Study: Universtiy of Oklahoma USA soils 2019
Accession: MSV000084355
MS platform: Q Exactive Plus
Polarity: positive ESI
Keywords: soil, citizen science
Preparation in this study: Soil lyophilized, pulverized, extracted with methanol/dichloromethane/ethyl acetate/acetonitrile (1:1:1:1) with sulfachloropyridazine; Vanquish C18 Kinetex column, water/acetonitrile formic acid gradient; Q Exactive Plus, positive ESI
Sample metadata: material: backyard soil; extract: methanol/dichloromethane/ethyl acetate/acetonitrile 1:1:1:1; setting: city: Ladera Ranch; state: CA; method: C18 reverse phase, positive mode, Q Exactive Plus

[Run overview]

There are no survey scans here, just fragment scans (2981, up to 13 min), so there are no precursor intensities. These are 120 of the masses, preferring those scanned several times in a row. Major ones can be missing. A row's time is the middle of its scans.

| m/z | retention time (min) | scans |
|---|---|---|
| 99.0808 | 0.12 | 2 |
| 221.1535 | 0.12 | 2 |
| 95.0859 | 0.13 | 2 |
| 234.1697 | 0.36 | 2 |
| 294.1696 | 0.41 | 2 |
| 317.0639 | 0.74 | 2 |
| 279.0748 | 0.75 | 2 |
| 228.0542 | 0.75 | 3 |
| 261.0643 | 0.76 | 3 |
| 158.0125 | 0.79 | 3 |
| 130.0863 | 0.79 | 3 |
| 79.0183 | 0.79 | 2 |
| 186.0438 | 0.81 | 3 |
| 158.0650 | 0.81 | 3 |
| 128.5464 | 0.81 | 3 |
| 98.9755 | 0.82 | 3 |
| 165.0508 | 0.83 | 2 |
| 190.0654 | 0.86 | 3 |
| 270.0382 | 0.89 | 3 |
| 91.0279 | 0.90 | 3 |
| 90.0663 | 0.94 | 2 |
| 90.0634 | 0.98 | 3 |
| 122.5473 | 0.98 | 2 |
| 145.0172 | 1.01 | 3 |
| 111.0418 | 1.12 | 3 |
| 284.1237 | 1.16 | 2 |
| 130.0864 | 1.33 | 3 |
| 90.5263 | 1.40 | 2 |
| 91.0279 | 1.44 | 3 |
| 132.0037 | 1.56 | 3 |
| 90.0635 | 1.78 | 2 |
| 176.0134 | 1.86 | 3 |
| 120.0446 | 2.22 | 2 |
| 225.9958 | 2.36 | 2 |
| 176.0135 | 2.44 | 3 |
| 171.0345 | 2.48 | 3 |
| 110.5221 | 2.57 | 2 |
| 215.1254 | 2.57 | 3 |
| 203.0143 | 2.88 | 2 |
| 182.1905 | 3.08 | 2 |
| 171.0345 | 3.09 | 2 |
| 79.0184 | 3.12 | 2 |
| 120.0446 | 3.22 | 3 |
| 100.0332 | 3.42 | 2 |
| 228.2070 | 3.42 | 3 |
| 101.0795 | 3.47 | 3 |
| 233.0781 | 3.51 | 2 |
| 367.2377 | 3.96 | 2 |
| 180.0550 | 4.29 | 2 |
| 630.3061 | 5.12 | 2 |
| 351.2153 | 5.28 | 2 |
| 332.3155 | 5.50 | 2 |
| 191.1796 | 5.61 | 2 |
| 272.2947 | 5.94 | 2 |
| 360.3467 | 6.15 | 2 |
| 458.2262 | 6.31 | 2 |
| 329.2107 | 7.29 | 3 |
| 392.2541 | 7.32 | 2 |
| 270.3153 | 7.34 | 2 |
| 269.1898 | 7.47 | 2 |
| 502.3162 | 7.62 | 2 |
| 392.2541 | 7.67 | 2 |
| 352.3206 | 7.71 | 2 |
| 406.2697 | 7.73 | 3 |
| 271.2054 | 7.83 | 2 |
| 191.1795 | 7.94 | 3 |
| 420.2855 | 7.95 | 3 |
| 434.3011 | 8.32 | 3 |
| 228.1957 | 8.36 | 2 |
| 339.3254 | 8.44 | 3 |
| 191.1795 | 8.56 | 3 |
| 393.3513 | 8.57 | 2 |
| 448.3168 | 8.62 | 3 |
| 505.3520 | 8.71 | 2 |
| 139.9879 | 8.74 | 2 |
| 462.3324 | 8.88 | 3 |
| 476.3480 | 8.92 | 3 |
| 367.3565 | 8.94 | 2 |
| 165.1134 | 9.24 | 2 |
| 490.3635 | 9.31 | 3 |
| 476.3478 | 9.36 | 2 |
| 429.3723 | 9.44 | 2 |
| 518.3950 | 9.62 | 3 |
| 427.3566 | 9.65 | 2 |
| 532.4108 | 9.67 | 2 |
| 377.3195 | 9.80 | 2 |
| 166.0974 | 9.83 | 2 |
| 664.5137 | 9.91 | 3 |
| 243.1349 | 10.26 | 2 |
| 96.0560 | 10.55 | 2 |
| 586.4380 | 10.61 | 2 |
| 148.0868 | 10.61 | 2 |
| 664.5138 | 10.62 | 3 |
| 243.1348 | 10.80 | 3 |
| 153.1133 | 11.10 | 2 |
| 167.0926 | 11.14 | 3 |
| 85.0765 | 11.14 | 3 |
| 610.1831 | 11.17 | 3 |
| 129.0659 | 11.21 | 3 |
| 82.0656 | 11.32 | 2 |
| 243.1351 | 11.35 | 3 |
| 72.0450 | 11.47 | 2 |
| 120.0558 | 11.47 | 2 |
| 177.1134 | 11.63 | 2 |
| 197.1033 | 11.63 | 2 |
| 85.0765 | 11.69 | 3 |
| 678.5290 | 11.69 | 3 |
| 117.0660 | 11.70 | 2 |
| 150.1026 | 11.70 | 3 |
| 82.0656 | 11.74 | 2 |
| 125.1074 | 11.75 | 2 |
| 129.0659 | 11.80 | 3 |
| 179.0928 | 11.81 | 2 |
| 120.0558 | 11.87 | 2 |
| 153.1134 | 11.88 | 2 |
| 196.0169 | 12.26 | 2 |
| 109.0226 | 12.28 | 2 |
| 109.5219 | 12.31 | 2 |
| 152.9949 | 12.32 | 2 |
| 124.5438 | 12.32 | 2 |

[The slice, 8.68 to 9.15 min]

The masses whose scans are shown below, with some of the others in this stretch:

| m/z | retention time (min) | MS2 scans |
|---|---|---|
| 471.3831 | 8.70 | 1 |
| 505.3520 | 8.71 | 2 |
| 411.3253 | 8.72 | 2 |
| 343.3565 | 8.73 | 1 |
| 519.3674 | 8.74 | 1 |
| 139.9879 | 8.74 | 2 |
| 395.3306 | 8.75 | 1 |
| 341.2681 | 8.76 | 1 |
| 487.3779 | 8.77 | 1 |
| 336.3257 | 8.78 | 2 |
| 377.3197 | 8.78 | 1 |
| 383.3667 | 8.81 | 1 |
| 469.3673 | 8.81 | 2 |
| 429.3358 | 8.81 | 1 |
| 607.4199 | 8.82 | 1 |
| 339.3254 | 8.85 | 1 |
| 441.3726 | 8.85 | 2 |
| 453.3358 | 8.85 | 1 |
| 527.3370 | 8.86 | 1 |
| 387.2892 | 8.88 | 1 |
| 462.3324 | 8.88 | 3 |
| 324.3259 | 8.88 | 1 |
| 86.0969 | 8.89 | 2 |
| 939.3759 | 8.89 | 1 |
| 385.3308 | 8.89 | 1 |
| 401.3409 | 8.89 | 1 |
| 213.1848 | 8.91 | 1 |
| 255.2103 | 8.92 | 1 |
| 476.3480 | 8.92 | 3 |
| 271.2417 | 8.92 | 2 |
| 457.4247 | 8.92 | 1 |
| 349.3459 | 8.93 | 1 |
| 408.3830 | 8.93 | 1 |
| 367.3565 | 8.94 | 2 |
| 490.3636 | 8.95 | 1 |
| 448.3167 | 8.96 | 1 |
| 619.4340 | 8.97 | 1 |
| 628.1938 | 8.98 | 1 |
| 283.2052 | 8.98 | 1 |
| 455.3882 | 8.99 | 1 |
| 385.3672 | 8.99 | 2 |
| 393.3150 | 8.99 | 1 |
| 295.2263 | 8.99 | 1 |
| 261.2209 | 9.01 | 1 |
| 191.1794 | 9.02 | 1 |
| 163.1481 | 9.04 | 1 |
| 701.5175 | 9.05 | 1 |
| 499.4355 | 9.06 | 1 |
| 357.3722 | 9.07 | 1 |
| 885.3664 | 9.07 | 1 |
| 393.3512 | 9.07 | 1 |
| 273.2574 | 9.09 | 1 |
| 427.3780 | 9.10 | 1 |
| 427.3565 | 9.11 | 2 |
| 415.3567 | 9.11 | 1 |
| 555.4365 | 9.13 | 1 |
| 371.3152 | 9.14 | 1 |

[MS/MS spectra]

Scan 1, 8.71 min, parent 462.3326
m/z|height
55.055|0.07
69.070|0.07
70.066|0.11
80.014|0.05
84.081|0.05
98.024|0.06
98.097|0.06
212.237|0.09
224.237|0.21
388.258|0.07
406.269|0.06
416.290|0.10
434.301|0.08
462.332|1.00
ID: Ion formula probably C26H44N3O4+.
Fragment ions: 55.055 = C4H7+; 69.070 = C5H9+; 70.066 = C4H8N+; 80.014 = C4H2NO+; 84.081 = C5H10N+; 98.024 = C4H4NO2+; 98.097 = C6H12N+; 212.237 = C14H30N+; 224.237 = C15H30N+; 388.258 = C22H34N3O3+; 406.269 = C22H36N3O4+; 416.290 = C24H38N3O3+; 434.301 = C24H40N3O4+; 462.332 = C26H44N3O4+ (precursor)

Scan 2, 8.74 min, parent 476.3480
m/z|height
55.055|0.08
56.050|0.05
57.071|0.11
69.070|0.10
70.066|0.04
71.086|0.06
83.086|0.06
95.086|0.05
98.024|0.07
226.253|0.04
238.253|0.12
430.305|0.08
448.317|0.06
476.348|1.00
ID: Ion formula probably C27H46N3O4+.
Fragment ions: 55.055 = C4H7+; 56.050 = C3H6N+; 57.071 = C4H9+; 69.070 = C5H9+; 70.066 = C4H8N+; 71.086 = C5H11+; 83.086 = C6H11+; 95.086 = C7H11+; 98.024 = C4H4NO2+; 226.253 = C15H32N+; 238.253 = C16H32N+; 448.317 = C25H42N3O4+; 476.348 = C27H46N3O4+ (precursor)

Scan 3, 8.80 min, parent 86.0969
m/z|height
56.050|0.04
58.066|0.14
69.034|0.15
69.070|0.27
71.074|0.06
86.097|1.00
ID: Mass differences fit NH3 to 69.070, C2H4 to 58.066. Low-mass fragments fit 69.070 C5H9+, 58.066 C3H8N+, 56.050 C3H6N+. Formula: undetermined. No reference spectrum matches.

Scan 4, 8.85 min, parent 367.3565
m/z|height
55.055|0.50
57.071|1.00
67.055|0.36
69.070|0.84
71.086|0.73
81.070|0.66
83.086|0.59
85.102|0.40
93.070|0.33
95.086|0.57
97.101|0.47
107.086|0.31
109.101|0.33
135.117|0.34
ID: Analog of FA 22:1; mass difference +28.0313, +C2H4. 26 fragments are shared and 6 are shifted. Ion C24H47O2+, neutral C24H46O2. Likely change: C2H4 more (chain two carbons longer, or two methyls). The link is tentative.
Fragment ions: 55.055 = C4H7+; 57.071 = C4H9+; 67.055 = C5H7+; 69.070 = C5H9+; 71.086 = C5H11+; 81.070 = C6H9+; 83.086 = C6H11+; 85.102 = C6H13+; 93.070 = C7H9+; 95.086 = C7H11+; 97.101 = C7H13+; 107.086 = C8H11+; 109.101 = C8H13+; 135.117 = C10H15+

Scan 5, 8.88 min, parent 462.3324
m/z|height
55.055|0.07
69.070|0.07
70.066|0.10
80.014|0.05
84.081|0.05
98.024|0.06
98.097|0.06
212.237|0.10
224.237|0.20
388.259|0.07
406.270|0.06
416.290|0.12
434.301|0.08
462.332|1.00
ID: Ion formula probably C26H44N3O4+.
Fragment ions: 55.055 = C4H7+; 69.070 = C5H9+; 70.066 = C4H8N+; 80.014 = C4H2NO+; 84.081 = C5H10N+; 98.024 = C4H4NO2+; 98.097 = C6H12N+; 212.237 = C14H30N+; 224.237 = C15H30N+; 388.259 = C22H34N3O3+; 406.270 = C22H36N3O4+; 416.290 = C24H38N3O3+; 434.301 = C24H40N3O4+; 462.332 = C26H44N3O4+ (precursor)

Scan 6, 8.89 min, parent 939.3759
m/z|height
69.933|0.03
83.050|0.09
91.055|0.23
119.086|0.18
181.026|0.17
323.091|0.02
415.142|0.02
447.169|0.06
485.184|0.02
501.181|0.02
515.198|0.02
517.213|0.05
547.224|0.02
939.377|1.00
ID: Low-mass fragments fit 119.086 C9H11+, 91.055 C7H7+, 83.050 C5H7O+. Possible markers: 91.055 (benzyl or tropylium). Formula: undetermined. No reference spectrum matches.

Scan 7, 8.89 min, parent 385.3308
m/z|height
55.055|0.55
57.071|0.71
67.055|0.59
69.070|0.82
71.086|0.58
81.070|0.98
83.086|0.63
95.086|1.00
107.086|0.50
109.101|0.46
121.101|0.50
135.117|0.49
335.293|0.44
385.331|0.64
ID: Level 3: related to the [M+H]+ ion of Methyl 12-hydroxyoctadecanoate, CCCCCCC(O)CCCCCCCCCCC(=O)OC, with +C4H6O (+70.0419 Da). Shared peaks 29, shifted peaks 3. So [M+H]+ of C23H44O4. Treat the relationship as a lead only.
Fragment ions: 55.055 = C4H7+; 57.071 = C4H9+; 67.055 = C5H7+; 69.070 = C5H9+; 71.086 = C5H11+; 81.070 = C6H9+; 83.086 = C6H11+; 95.086 = C7H11+; 107.086 = C8H11+; 109.101 = C8H13+; 121.101 = C9H13+; 135.117 = C10H15+; 385.331 = C23H45O4+ (precursor)

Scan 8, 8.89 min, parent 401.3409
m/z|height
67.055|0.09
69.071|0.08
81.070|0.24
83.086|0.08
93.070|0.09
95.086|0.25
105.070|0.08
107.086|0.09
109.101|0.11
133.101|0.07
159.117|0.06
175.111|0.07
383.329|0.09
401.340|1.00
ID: The ion is C27H45O2+.
Fragment ions: 67.055 = C5H7+; 69.071 = C5H9+; 81.070 = C6H9+; 83.086 = C6H11+; 93.070 = C7H9+; 95.086 = C7H11+; 105.070 = C8H9+; 107.086 = C8H11+; 109.101 = C8H13+; 133.101 = C10H13+; 159.117 = C12H15+; 175.111 = C12H15O+; 401.340 = C27H45O2+ (precursor)

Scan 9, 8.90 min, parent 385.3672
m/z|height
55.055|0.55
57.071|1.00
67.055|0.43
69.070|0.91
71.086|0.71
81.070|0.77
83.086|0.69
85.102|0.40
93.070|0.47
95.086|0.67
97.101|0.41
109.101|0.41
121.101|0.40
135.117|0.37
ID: Likely formula C24H48O3 ([M+H]+, ion C24H49O3+).
Fragment ions: 55.055 = C4H7+; 57.071 = C4H9+; 67.055 = C5H7+; 69.070 = C5H9+; 71.086 = C5H11+; 81.070 = C6H9+; 83.086 = C6H11+; 85.102 = C6H13+; 93.070 = C7H9+; 95.086 = C7H11+; 97.101 = C7H13+; 109.101 = C8H13+; 121.101 = C9H13+; 135.117 = C10H15+

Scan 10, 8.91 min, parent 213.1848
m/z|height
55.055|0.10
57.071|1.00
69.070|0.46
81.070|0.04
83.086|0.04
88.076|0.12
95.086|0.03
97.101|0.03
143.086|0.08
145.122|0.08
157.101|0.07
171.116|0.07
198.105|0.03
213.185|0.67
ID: The ion is C13H25O2+.
Fragment ions: 55.055 = C4H7+; 57.071 = C4H9+; 69.070 = C5H9+; 145.122 = C8H17O2+; 213.185 = C13H25O2+ (precursor)

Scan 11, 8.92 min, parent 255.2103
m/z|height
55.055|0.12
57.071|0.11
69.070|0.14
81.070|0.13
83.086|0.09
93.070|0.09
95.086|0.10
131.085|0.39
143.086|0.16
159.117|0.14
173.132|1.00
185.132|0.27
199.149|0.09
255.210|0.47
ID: The ion is C19H27+.
Fragment ions: 55.055 = C4H7+; 57.071 = C4H9+; 69.070 = C5H9+; 81.070 = C6H9+; 83.086 = C6H11+; 93.070 = C7H9+; 95.086 = C7H11+; 131.085 = C10H11+; 143.086 = C11H11+; 159.117 = C12H15+; 173.132 = C13H17+; 185.132 = C14H17+; 199.149 = C15H19+; 255.210 = C19H27+ (precursor)

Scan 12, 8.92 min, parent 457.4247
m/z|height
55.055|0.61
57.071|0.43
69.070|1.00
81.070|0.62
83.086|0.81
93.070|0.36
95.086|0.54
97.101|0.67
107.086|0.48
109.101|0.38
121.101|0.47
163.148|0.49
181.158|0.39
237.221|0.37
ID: Low-mass fragments fit 163.148 C12H19+, 121.101 C9H13+, 109.101 C8H13+, 107.086 C8H11+, 97.101 C7H13+, 95.086 C7H11+, 93.070 C7H9+, 83.086 C6H11+, 81.070 C6H9+, 69.070 C5H9+, 57.071 C4H9+, 55.055 C4H7+. Formula: undetermined. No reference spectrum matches.

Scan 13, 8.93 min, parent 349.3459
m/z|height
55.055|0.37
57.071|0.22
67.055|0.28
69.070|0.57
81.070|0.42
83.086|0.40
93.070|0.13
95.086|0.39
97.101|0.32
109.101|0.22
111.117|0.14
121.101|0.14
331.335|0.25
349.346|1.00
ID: Appears at about the same time as scan 9, and together they fit one molecule, C24H48O3, as [M+H]+ there and [M+H-2H2O]+ here. That would make the ion C24H45O+.
Fragment ions: 55.055 = C4H7+; 57.071 = C4H9+; 67.055 = C5H7+; 69.070 = C5H9+; 81.070 = C6H9+; 83.086 = C6H11+; 93.070 = C7H9+; 95.086 = C7H11+; 97.101 = C7H13+; 109.101 = C8H13+; 111.117 = C8H15+; 121.101 = C9H13+; 331.335 = C24H43+; 349.346 = C24H45O+ (precursor)

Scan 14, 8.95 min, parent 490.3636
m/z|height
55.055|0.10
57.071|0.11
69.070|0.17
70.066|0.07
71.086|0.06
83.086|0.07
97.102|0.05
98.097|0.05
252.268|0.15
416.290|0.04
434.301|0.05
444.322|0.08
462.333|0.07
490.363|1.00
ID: Likely formula C28H47N3O4 ([M+H]+, ion C28H48N3O4+).
Fragment ions: 55.055 = C4H7+; 57.071 = C4H9+; 69.070 = C5H9+; 70.066 = C4H8N+; 71.086 = C5H11+; 83.086 = C6H11+; 97.102 = C7H13+; 98.097 = C6H12N+; 252.268 = C17H34N+; 416.290 = C24H38N3O3+; 434.301 = C24H40N3O4+; 444.322 = C26H42N3O3+; 462.333 = C26H44N3O4+; 490.363 = C28H48N3O4+ (precursor)

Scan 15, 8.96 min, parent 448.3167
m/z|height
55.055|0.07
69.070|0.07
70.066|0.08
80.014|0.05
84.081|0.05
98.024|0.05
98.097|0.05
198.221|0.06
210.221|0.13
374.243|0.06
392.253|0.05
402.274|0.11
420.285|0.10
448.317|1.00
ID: Ion formula probably C25H42N3O4+.
Fragment ions: 55.055 = C4H7+; 69.070 = C5H9+; 70.066 = C4H8N+; 80.014 = C4H2NO+; 84.081 = C5H10N+; 98.024 = C4H4NO2+; 98.097 = C6H12N+; 198.221 = C13H28N+; 210.221 = C14H28N+; 374.243 = C21H32N3O3+; 402.274 = C23H36N3O3+; 420.285 = C23H38N3O4+; 448.317 = C25H42N3O4+ (precursor)

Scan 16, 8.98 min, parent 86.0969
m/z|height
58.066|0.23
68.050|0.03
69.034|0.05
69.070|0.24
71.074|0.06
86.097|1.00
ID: Likely formula C5H11N ([M+H]+, ion C5H12N+).
Candidates for C5H11N [M+H]+, with the chance of each: Piperidine, C1CCNCC1 0.40; 3-methylbutan-1-imine, CC(C)CC=N 0.10; 2-methylbutan-1-imine, CCC(C)C=N 0.04; none of these 0.46
Fragment ions: 58.066 = C3H8N+; 69.070 = C5H9+; 86.097 = C5H12N+ (precursor)

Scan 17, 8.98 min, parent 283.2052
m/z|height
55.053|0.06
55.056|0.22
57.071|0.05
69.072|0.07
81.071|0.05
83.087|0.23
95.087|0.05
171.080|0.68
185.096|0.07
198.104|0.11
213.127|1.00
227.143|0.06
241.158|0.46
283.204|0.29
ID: The ion is C20H27O+.
Fragment ions: 171.080 = C12H11O+; 185.096 = C13H13O+; 198.104 = C14H14O+•; 213.127 = C15H17O+; 227.143 = C16H19O+; 241.158 = C17H21O+; 283.204 = C20H27O+ (precursor)

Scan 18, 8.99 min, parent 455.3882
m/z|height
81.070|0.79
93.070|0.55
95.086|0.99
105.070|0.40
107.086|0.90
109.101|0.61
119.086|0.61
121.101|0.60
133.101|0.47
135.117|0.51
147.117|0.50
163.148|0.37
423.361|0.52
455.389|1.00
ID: The ion is C31H51O2+. Likely class: Prenol lipids.
Fragment ions: 81.070 = C6H9+; 93.070 = C7H9+; 95.086 = C7H11+; 105.070 = C8H9+; 107.086 = C8H11+; 109.101 = C8H13+; 119.086 = C9H11+; 121.101 = C9H13+; 133.101 = C10H13+; 135.117 = C10H15+; 147.117 = C11H15+; 163.148 = C12H19+; 423.361 = C30H47O+; 455.389 = C31H51O2+ (precursor)

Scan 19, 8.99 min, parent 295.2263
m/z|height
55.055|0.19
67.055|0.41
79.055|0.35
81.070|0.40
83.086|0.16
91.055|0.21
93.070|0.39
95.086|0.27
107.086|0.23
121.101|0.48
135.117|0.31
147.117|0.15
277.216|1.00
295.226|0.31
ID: The ion is C18H31O3+.
Fragment ions: 55.055 = C4H7+; 67.055 = C5H7+; 79.055 = C6H7+; 81.070 = C6H9+; 83.086 = C6H11+; 91.055 = C7H7+; 93.070 = C7H9+; 95.086 = C7H11+; 107.086 = C8H11+; 121.101 = C9H13+; 135.117 = C10H15+; 147.117 = C11H15+; 277.216 = C18H29O2+; 295.226 = C18H31O3+ (precursor)

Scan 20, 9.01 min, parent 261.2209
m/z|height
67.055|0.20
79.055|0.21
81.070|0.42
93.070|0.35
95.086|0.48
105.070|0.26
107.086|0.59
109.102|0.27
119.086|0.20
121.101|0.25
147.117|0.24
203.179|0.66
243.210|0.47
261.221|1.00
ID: The ion is C18H29O+.
Fragment ions: 67.055 = C5H7+; 79.055 = C6H7+; 81.070 = C6H9+; 93.070 = C7H9+; 95.086 = C7H11+; 105.070 = C8H9+; 107.086 = C8H11+; 109.102 = C8H13+; 119.086 = C9H11+; 121.101 = C9H13+; 147.117 = C11H15+; 203.179 = C15H23+; 261.221 = C18H29O+ (precursor)

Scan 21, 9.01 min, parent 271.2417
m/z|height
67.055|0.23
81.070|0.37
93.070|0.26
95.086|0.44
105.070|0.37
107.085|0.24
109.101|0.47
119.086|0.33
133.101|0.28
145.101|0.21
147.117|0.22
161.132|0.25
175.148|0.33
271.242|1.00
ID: The ion is C20H31+.
Fragment ions: 67.055 = C5H7+; 81.070 = C6H9+; 93.070 = C7H9+; 95.086 = C7H11+; 105.070 = C8H9+; 107.085 = C8H11+; 109.101 = C8H13+; 119.086 = C9H11+; 133.101 = C10H13+; 145.101 = C11H13+; 147.117 = C11H15+; 161.132 = C12H17+; 175.148 = C13H19+; 271.242 = C20H31+ (precursor)

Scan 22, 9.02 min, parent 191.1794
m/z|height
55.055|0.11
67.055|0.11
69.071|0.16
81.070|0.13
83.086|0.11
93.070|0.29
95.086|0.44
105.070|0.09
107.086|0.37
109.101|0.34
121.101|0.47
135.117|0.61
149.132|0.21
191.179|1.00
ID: The ion is C14H23+.
Fragment ions: 55.055 = C4H7+; 67.055 = C5H7+; 69.071 = C5H9+; 81.070 = C6H9+; 83.086 = C6H11+; 93.070 = C7H9+; 95.086 = C7H11+; 105.070 = C8H9+; 107.086 = C8H11+; 109.101 = C8H13+; 121.101 = C9H13+; 135.117 = C10H15+; 149.132 = C11H17+; 191.179 = C14H23+ (precursor)

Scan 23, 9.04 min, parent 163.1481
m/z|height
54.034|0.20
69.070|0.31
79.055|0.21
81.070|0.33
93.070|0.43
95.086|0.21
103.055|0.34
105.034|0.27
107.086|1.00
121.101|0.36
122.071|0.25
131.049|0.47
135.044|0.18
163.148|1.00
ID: The ion is C12H19+.
Fragment ions: 69.070 = C5H9+; 79.055 = C6H7+; 81.070 = C6H9+; 93.070 = C7H9+; 95.086 = C7H11+; 107.086 = C8H11+; 121.101 = C9H13+; 163.148 = C12H19+ (precursor)

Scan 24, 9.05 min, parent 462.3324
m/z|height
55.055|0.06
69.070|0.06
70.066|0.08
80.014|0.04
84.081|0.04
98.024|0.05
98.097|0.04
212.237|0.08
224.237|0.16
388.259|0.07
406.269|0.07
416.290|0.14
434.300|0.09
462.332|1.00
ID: Ion formula probably C26H44N3O4+.
Fragment ions: 55.055 = C4H7+; 69.070 = C5H9+; 70.066 = C4H8N+; 80.014 = C4H2NO+; 84.081 = C5H10N+; 98.024 = C4H4NO2+; 98.097 = C6H12N+; 212.237 = C14H30N+; 224.237 = C15H30N+; 388.259 = C22H34N3O3+; 406.269 = C22H36N3O4+; 416.290 = C24H38N3O3+; 434.300 = C24H40N3O4+; 462.332 = C26H44N3O4+ (precursor)

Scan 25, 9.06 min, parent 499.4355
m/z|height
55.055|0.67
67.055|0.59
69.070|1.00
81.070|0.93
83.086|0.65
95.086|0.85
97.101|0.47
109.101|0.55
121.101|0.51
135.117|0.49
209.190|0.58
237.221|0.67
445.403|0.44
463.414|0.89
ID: Likely formula C30H58O5 ([M+H]+, ion C30H59O5+).
Fragment ions: 55.055 = C4H7+; 67.055 = C5H7+; 69.070 = C5H9+; 81.070 = C6H9+; 83.086 = C6H11+; 95.086 = C7H11+; 97.101 = C7H13+; 109.101 = C8H13+; 121.101 = C9H13+; 135.117 = C10H15+; 209.190 = C14H25O+; 237.221 = C16H29O+; 463.414 = C30H55O3+

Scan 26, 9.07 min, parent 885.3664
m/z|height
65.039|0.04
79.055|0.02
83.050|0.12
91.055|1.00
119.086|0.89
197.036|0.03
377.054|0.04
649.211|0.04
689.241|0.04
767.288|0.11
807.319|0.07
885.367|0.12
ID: Low-mass fragments fit 119.086 C9H11+, 91.055 C7H7+, 83.050 C5H7O+. Possible markers: 91.055 (benzyl or tropylium). Formula: undetermined. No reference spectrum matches.

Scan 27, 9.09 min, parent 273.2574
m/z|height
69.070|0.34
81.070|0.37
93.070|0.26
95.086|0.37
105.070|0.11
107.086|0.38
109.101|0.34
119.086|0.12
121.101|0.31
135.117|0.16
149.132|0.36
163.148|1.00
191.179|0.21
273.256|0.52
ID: The ion is C20H33+.
Fragment ions: 69.070 = C5H9+; 81.070 = C6H9+; 93.070 = C7H9+; 95.086 = C7H11+; 105.070 = C8H9+; 107.086 = C8H11+; 109.101 = C8H13+; 119.086 = C9H11+; 121.101 = C9H13+; 135.117 = C10H15+; 149.132 = C11H17+; 163.148 = C12H19+; 191.179 = C14H23+; 273.256 = C20H33+ (precursor)

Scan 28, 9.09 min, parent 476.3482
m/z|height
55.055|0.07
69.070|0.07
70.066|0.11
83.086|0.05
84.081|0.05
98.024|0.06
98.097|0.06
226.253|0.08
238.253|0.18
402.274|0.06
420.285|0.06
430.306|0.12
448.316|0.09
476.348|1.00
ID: Ion formula probably C27H46N3O4+.
Fragment ions: 55.055 = C4H7+; 69.070 = C5H9+; 70.066 = C4H8N+; 83.086 = C6H11+; 84.081 = C5H10N+; 98.024 = C4H4NO2+; 98.097 = C6H12N+; 226.253 = C15H32N+; 238.253 = C16H32N+; 420.285 = C23H38N3O4+; 430.306 = C25H40N3O3+; 448.316 = C25H42N3O4+; 476.348 = C27H46N3O4+ (precursor)

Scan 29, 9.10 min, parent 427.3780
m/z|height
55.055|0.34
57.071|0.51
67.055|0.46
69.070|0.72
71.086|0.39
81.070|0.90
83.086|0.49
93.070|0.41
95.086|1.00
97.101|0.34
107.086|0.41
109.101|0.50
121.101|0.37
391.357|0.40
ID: Likely formula C26H50O4 ([M+H]+, ion C26H51O4+).
Candidates for C26H50O4 [M+H]+, with the chance of each: Hexacosanedioate, O=C(O)CCCCCCCCCCCCCCCCCCCCCCCCC(=O)O 0.46; none of these 0.54
Fragment ions: 55.055 = C4H7+; 57.071 = C4H9+; 67.055 = C5H7+; 69.070 = C5H9+; 71.086 = C5H11+; 81.070 = C6H9+; 83.086 = C6H11+; 93.070 = C7H9+; 95.086 = C7H11+; 97.101 = C7H13+; 107.086 = C8H11+; 109.101 = C8H13+; 121.101 = C9H13+; 391.357 = C26H47O2+

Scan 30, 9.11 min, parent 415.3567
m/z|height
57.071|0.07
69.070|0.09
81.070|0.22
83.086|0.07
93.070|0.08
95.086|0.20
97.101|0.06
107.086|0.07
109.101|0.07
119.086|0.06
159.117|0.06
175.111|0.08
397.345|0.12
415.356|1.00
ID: Likely formula C28H46O2 ([M+H]+, ion C28H47O2+).
Candidates for C28H46O2 [M+H]+, with the chance of each: 7-Ketocampesterol, CC(C)C(C)CCC(C)C1CCC2C3C(=O)C=C4CC(O)CCC4(C)C3CCC12C 0.12; CC(C)C(C)CCC(C)C1CCC2C3C(C=O)=C4CC(O)CCC4(C)C3CCC12C 0.10; 5a-Campestan-3,6-dion, CC(C)C(C)CCC(C)C1CCC2C3CC(=O)C4CC(=O)CCC4(C)C3CCC12C 0.04; CCC(CCCC1CCC2C3C(=O)C=C4CC(O)CCC4(C)C3CCC12C)C(C)C 0.04; CC(CCCC(C)(C)C)C1CCC2C3C(=O)C=C4CC(O)CCC4(C)C3CCC12C 0.03; none of these 0.67
Fragment ions: 57.071 = C4H9+; 69.070 = C5H9+; 81.070 = C6H9+; 83.086 = C6H11+; 93.070 = C7H9+; 95.086 = C7H11+; 97.101 = C7H13+; 107.086 = C8H11+; 109.101 = C8H13+; 119.086 = C9H11+; 159.117 = C12H15+; 175.111 = C12H15O+; 397.345 = C28H45O+; 415.356 = C28H47O2+ (precursor)

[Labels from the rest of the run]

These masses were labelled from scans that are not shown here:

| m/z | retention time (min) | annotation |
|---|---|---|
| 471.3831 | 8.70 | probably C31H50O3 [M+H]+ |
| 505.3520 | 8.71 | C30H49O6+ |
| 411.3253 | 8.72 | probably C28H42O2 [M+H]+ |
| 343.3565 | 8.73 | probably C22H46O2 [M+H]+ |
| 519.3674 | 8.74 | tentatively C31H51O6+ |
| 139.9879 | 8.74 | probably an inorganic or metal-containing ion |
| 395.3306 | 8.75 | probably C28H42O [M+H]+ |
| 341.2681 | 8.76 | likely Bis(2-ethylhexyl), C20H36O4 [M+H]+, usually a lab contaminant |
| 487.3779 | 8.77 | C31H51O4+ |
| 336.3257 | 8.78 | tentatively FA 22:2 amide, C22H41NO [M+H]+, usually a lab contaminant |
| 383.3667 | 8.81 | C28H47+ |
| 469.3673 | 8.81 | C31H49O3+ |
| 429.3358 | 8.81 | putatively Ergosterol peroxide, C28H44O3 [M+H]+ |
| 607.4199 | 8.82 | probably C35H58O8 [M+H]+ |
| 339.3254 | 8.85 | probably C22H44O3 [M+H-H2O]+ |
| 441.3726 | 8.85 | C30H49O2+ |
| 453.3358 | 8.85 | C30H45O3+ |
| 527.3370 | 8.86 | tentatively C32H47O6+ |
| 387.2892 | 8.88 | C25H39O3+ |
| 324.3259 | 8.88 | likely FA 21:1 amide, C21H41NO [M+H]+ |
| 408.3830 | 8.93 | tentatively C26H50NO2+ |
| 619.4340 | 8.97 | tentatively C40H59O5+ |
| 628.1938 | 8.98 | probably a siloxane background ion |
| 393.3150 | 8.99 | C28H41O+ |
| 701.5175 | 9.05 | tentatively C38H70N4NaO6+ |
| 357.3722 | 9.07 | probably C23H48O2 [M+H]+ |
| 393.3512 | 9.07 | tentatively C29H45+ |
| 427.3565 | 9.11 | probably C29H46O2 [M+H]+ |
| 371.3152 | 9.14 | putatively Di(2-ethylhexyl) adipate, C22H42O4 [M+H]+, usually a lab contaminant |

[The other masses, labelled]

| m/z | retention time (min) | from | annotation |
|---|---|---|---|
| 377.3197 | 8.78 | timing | probably [M+H-H2O]+ of the molecule that gives 395.3306 (C28H42O) |
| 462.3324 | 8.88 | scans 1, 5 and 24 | tentatively C26H44N3O4+ |
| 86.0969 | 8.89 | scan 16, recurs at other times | probably C5H11N [M+H]+ (perhaps background, or a peak's tail) |
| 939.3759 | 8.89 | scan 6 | not assigned |
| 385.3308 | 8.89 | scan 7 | probably C23H44O4 [M+H]+ |
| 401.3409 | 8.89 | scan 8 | C27H45O2+ |
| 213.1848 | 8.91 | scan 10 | C13H25O2+ |
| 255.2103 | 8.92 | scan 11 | C19H27+ |
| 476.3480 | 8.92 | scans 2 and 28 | tentatively C27H46N3O4+ |
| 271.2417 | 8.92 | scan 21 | C20H31+ |
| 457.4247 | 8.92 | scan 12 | not assigned |
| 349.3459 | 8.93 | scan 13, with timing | probably [M+H-2H2O]+ of the molecule that gives 385.3672 (C24H48O3) |
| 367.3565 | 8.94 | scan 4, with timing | probably [M+H-H2O]+ of the molecule that gives 385.3672 (C24H48O3) |
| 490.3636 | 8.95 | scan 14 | probably C28H47N3O4 [M+H]+ |
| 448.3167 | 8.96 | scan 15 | tentatively C25H42N3O4+ |
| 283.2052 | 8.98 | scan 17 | C20H27O+ |
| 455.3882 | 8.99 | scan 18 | C31H51O2+ |
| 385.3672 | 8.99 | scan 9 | probably C24H48O3 [M+H]+ |
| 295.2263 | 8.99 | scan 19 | C18H31O3+ |
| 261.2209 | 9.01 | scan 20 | C18H29O+ |
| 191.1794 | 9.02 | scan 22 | C14H23+ |
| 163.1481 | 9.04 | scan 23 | C12H19+ |
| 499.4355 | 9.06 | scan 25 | probably C30H58O5 [M+H]+ |
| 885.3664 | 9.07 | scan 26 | not assigned |
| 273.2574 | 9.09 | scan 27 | C20H33+ |
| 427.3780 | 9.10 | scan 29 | probably C26H50O4 [M+H]+ |
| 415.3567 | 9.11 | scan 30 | probably C28H46O2 [M+H]+ |
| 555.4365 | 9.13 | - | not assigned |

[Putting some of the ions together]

- At 8.75 min, 2 masses probably come from one molecule, C28H42O: 395.3306 [M+H]+ and 377.3197 [M+H-H2O]+.
- At 8.99 min, 3 masses probably come from one molecule, C24H48O3: 385.3672 [M+H]+, 367.3565 [M+H-H2O]+ and 349.3459 [M+H-2H2O]+.